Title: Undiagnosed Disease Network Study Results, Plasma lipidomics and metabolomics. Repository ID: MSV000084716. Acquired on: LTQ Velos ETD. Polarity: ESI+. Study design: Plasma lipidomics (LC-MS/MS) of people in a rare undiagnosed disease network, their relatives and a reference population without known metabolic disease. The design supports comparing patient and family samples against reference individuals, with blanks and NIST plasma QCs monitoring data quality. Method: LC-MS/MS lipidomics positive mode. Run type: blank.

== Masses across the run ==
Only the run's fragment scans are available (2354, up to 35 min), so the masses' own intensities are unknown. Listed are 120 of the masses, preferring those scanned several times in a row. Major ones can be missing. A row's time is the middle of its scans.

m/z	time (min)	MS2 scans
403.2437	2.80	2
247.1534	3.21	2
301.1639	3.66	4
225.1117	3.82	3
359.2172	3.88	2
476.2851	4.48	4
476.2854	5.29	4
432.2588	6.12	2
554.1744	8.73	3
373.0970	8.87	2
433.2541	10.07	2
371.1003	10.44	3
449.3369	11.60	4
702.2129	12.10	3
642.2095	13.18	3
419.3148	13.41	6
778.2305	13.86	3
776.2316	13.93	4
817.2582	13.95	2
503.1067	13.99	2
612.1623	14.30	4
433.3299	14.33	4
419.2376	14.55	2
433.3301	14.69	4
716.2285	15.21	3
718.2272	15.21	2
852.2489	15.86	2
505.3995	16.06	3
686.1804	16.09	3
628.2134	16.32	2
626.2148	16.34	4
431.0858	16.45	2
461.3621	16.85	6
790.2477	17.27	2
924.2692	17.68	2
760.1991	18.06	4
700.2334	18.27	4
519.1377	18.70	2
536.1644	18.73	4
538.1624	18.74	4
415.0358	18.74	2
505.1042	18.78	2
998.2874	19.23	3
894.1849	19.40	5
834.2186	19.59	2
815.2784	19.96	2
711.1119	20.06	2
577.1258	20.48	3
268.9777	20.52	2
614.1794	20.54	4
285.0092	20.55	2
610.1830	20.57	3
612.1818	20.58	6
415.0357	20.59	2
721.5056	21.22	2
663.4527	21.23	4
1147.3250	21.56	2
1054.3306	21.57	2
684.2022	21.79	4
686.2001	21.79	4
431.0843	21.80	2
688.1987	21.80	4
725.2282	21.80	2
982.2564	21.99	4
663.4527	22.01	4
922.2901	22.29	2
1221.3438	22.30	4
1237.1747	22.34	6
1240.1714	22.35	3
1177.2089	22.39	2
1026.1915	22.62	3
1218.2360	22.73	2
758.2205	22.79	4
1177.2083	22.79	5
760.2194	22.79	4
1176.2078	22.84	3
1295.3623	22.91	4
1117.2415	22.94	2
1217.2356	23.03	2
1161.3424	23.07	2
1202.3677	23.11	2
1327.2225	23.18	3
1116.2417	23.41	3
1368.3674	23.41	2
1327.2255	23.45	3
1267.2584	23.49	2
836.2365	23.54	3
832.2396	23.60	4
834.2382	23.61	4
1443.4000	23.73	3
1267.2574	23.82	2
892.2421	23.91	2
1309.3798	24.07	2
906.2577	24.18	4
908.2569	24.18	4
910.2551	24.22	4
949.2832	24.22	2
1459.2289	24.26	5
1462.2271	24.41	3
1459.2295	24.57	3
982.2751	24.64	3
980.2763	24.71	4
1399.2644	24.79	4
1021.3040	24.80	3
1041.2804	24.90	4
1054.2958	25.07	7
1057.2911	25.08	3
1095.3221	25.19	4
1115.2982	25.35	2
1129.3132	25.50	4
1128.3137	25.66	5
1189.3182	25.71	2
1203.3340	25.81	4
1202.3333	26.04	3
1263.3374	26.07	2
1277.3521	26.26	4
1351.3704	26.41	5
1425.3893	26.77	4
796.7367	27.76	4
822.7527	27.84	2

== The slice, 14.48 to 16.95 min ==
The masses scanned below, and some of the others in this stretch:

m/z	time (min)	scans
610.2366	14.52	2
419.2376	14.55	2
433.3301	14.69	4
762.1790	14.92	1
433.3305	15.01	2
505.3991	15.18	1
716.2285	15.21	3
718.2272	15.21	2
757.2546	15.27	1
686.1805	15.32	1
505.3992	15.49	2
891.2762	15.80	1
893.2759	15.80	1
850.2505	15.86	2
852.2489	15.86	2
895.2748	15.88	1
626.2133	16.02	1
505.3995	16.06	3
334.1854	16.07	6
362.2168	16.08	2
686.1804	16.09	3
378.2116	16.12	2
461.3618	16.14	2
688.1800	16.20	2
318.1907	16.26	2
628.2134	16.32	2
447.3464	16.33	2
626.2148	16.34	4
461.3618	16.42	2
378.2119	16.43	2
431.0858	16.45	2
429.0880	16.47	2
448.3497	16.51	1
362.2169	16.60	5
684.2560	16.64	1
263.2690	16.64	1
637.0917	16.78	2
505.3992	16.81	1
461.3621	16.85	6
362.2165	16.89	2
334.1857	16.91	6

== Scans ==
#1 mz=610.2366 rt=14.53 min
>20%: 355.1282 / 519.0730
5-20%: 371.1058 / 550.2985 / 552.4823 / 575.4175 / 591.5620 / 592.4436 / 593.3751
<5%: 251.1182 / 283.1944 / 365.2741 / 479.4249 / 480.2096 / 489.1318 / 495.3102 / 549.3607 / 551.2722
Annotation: Likely siloxane background ion. This scan alone may not settle the call.

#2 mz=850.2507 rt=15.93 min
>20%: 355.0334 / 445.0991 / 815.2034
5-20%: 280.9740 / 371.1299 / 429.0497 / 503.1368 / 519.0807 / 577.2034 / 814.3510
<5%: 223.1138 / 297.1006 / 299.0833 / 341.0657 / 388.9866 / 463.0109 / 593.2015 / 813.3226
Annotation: Likely siloxane background ion. This scan alone may not settle the call.

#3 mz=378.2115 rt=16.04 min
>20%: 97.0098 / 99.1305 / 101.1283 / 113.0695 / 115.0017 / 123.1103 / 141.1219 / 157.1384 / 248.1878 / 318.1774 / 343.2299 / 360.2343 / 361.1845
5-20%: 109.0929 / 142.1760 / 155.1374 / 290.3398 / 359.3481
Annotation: Best ion formula, uncertain: C17H32NO8+. This scan alone may not settle the call.

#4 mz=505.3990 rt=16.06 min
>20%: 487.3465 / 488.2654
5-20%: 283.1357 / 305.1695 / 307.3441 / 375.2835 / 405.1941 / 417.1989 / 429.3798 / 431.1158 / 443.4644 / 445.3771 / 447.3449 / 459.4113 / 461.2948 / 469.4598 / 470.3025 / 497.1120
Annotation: Best ion formula, uncertain: C30H53N2O4+. This scan alone may not settle the call.

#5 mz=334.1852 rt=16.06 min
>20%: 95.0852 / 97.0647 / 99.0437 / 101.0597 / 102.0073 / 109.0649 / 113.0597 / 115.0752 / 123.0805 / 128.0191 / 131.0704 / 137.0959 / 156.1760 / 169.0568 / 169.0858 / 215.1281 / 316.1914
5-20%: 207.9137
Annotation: Best ion formula, uncertain: C15H28NO7+. The call may need more than this one scan.
Peak formulas, by exact mass: 215.1281 C11H19O4+; 169.0858 C9H13O3+; 137.0959 C9H13O+; 131.0704 C6H11O3+; 123.0805 C8H11O+; 115.0752 C6H11O2+; 113.0597 C6H9O2+; 109.0649 C7H9O+; 101.0597 C5H9O2+; 99.0437 C5H7O2+; 97.0647 C6H9O+; 95.0852 C7H11+

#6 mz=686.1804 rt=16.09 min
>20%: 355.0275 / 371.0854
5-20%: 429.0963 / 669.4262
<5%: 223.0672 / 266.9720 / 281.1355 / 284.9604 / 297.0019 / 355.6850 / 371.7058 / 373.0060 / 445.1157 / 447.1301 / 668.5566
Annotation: Likely siloxane background ion. This scan alone may not settle the call.

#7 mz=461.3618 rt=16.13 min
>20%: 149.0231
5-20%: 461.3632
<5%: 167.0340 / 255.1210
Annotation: C29H49O4+; most likely C29H48O4 as [M+H]+. No structure assigned. Likely class: Benzene and substituted derivatives.
Chance of each structure for C29H48O4 [M+H]+: 1-O-decyl 2-O-undecyl benzene-1,2-dicarboxylate, CCCCCCCCCCCOC(=O)c1ccccc1C(=O)OCCCCCCCCCC: 0.16; 2-henicosoxycarbonylbenzoic acid, CCCCCCCCCCCCCCCCCCCCCOC(=O)c1ccccc1C(=O)O: 0.10; 2-O-heptan-2-yl 1-O-tetradecyl benzene-1,2-dicarboxylate, CCCCCCCCCCCCCCOC(=O)c1ccccc1C(=O)OC(C)CCCCC: 0.03; other: 0.71
Peak formulas, by exact mass: 461.3632 C29H49O4+ (precursor); 149.0231 C8H5O3+

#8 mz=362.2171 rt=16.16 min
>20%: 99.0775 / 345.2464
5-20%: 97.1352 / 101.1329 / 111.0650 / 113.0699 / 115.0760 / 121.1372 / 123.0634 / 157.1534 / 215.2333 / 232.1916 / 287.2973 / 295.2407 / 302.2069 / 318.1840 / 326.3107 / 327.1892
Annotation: Ion formula C17H32NO7+; adduct and structure open. This scan alone may not settle the call.

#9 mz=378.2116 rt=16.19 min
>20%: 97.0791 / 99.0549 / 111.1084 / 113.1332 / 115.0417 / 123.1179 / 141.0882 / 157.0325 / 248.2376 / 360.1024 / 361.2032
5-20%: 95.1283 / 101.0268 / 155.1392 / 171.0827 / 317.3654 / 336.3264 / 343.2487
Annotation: Best ion formula, uncertain: C17H32NO8+. This scan alone may not settle the call.

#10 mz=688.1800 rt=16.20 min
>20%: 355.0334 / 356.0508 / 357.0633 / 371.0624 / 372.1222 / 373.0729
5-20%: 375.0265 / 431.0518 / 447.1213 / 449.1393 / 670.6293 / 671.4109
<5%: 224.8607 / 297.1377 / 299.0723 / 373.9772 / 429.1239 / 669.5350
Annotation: Likely siloxane background ion. This scan alone may not settle the call.

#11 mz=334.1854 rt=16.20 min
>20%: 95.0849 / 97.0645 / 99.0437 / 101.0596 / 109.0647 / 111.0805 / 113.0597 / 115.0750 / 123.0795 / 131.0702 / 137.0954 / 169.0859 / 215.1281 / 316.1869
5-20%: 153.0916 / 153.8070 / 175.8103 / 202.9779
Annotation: Best ion formula, uncertain: C15H28NO7+. The call may need more than this one scan.
Peak formulas, by exact mass: 215.1281 C11H19O4+; 169.0859 C9H13O3+; 153.0916 C9H13O2+; 137.0954 C9H13O+; 131.0702 C6H11O3+; 123.0795 C8H11O+; 115.0750 C6H11O2+; 113.0597 C6H9O2+; 111.0805 C7H11O+; 109.0647 C7H9O+; 101.0596 C5H9O2+; 99.0437 C5H7O2+; 97.0645 C6H9O+; 95.0849 C7H11+

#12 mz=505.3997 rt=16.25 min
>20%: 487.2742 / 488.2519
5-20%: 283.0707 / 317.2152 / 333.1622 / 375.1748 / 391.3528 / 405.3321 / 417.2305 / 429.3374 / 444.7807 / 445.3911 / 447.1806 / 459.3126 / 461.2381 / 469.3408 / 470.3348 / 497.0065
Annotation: Best ion formula, uncertain: C30H53N2O4+. This scan alone may not settle the call.

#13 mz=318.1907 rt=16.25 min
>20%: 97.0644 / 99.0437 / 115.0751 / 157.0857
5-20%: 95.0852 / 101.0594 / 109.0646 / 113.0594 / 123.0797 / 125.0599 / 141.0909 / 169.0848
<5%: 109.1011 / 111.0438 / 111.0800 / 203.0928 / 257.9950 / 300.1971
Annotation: C15H28NO6+; most likely C15H24O6 as [M+NH4]+. No structure assigned.
Chance of each structure for C15H24O6 [M+NH4]+: CC=COC1C(C2COC(C)(C)O2)OC2OC(C)(C)OC21: 0.11; other: 0.89
Peak formulas, by exact mass: 169.0848 C9H13O3+; 157.0857 C8H13O3+; 141.0909 C8H13O2+; 125.0599 C7H9O2+; 123.0797 C8H11O+; 115.0751 C6H11O2+; 113.0594 C6H9O2+; 111.0800 C7H11O+; 111.0438 C6H7O2+; 109.1011 C8H13+; 109.0646 C7H9O+; 101.0594 C5H9O2+; 99.0437 C5H7O2+; 97.0644 C6H9O+; 95.0852 C7H11+

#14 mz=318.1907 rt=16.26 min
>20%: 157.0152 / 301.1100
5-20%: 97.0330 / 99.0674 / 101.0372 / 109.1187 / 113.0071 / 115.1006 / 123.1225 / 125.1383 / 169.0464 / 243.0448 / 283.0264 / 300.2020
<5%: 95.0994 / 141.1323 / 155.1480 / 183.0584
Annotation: Ion formula C15H28NO6+; adduct and structure open. This scan alone may not settle the call. Some main peaks are unassigned, so the spectrum may be mixed.

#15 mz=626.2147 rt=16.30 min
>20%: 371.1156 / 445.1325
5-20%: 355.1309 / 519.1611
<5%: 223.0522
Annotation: Likely siloxane background ion. This scan alone may not settle the call.

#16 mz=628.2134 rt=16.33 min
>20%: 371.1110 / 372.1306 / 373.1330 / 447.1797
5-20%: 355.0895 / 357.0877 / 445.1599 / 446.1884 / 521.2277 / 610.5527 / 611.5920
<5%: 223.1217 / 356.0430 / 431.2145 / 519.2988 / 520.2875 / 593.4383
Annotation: Likely siloxane background ion. This scan alone may not settle the call.

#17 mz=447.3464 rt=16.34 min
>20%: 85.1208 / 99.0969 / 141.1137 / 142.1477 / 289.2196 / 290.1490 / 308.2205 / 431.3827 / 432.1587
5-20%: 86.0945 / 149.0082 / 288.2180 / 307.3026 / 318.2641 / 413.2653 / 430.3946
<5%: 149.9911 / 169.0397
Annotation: Best ion formula, uncertain: C28H47O4+. This scan alone may not settle the call. Some main peaks are unassigned, so the spectrum may be mixed.

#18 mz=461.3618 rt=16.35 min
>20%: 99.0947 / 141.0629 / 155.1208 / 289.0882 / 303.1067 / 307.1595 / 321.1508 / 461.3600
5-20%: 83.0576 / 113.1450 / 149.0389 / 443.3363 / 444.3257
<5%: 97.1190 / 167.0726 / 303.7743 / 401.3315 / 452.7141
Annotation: Best ion formula, uncertain: C29H49O4+. This scan alone may not settle the call. Some main peaks are unassigned, so the spectrum may be mixed.

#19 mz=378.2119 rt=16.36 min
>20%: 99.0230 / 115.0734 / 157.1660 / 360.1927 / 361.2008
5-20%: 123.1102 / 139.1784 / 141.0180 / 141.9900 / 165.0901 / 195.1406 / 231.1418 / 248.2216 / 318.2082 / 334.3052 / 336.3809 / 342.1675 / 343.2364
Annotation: Best ion formula, uncertain: C17H32NO8+. This scan alone may not settle the call.

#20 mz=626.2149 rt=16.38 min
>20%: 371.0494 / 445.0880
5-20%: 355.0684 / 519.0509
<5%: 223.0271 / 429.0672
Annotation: Likely siloxane background ion. This scan alone may not settle the call.

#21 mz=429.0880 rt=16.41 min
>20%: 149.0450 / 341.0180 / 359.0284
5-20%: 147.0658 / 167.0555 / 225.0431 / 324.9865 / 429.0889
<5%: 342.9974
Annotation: Likely siloxane background ion.

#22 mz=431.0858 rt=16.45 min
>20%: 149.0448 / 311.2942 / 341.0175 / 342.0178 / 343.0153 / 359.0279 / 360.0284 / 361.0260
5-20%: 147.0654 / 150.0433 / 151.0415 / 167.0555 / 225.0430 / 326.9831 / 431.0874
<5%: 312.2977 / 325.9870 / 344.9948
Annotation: Likely metal adduct ion.

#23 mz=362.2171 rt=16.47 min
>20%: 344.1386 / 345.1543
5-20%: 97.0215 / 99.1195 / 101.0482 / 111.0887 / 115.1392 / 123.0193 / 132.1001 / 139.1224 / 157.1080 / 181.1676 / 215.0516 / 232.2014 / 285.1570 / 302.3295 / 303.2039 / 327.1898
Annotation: Ion formula C17H32NO7+; adduct and structure open. This scan alone may not settle the call.

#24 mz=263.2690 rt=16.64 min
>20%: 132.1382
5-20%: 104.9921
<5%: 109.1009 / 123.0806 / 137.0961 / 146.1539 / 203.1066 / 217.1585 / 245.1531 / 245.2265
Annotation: Best ion formula, uncertain: C14H35N2O2+.
Peak formulas, by exact mass: 132.1382 C7H18NO+

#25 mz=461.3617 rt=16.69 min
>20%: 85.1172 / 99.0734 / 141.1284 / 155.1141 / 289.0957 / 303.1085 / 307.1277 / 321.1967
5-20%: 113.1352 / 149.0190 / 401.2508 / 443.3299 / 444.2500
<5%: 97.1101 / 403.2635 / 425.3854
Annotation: Ion formula C29H49O4+; adduct and structure open. This scan alone may not settle the call. Some main peaks are unassigned, so the spectrum may be mixed.

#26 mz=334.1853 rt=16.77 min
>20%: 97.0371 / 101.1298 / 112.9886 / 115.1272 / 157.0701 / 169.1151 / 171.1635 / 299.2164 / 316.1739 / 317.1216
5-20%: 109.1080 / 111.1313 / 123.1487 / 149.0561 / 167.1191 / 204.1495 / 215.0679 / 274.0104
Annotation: Losses from the precursor: H2O to 316.1739. No formula scored well. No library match.

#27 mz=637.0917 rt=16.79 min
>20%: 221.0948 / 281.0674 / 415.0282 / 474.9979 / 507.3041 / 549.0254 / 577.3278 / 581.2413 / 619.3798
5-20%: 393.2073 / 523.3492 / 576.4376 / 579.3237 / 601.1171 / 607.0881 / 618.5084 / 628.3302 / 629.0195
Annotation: Likely siloxane background ion. This scan alone may not settle the call.

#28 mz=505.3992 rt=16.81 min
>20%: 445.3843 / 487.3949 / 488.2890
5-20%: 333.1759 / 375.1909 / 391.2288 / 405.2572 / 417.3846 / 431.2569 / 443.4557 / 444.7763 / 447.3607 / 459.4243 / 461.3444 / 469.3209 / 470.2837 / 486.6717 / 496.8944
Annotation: Best ion formula, uncertain: C30H53N2O4+. This scan alone may not settle the call.

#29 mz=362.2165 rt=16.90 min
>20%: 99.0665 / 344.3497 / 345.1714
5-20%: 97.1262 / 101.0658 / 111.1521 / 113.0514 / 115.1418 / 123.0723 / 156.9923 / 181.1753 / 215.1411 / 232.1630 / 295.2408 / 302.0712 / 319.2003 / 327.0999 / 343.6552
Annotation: Ion formula C17H32NO7+; adduct and structure open. This scan alone may not settle the call.

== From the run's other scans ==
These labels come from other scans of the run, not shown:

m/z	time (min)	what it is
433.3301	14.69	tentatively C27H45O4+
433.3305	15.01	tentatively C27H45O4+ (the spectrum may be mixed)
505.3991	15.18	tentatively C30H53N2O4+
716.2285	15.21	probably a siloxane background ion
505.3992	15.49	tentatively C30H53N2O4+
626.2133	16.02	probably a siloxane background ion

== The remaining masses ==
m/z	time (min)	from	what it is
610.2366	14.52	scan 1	probably a siloxane background ion
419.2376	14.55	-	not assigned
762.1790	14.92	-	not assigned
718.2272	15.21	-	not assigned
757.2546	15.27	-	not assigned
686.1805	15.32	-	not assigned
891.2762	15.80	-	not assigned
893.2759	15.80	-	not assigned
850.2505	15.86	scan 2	probably a siloxane background ion
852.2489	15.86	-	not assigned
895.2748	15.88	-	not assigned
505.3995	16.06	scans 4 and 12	tentatively C30H53N2O4+
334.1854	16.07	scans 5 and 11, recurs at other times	tentatively C15H28NO7+ (perhaps background, or a peak's tail)
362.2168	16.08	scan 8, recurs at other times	probably C17H32NO7+ (perhaps background, or a peak's tail)
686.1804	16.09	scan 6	probably a siloxane background ion
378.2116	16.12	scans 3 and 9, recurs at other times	tentatively C17H32NO8+ (perhaps background, or a peak's tail)
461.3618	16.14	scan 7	probably C29H48O4 [M+H]+
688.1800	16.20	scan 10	probably a siloxane background ion
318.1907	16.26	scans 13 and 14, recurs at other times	probably C15H24O6 [M+NH4]+ (perhaps background, or a peak's tail)
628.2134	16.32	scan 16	probably a siloxane background ion
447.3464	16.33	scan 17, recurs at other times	tentatively C28H47O4+ (the spectrum may be mixed) (perhaps background, or a peak's tail)
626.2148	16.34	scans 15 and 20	probably a siloxane background ion
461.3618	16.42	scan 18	tentatively C29H49O4+ (the spectrum may be mixed)
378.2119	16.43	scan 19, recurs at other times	tentatively C17H32NO8+ (perhaps background, or a peak's tail)
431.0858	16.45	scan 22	probably a metal adduct ion
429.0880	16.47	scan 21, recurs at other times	probably a siloxane background ion (perhaps background, or a peak's tail)
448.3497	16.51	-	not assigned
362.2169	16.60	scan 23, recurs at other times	probably C17H32NO7+ (perhaps background, or a peak's tail)
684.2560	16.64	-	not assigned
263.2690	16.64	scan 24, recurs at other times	tentatively C14H35N2O2+ (perhaps background, or a peak's tail)
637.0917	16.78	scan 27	probably a siloxane background ion
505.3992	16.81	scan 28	tentatively C30H53N2O4+
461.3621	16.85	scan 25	probably C29H49O4+ (the spectrum may be mixed)
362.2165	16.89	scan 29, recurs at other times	probably C17H32NO7+ (perhaps background, or a peak's tail)
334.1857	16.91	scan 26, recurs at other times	not assigned (perhaps background, or a peak's tail)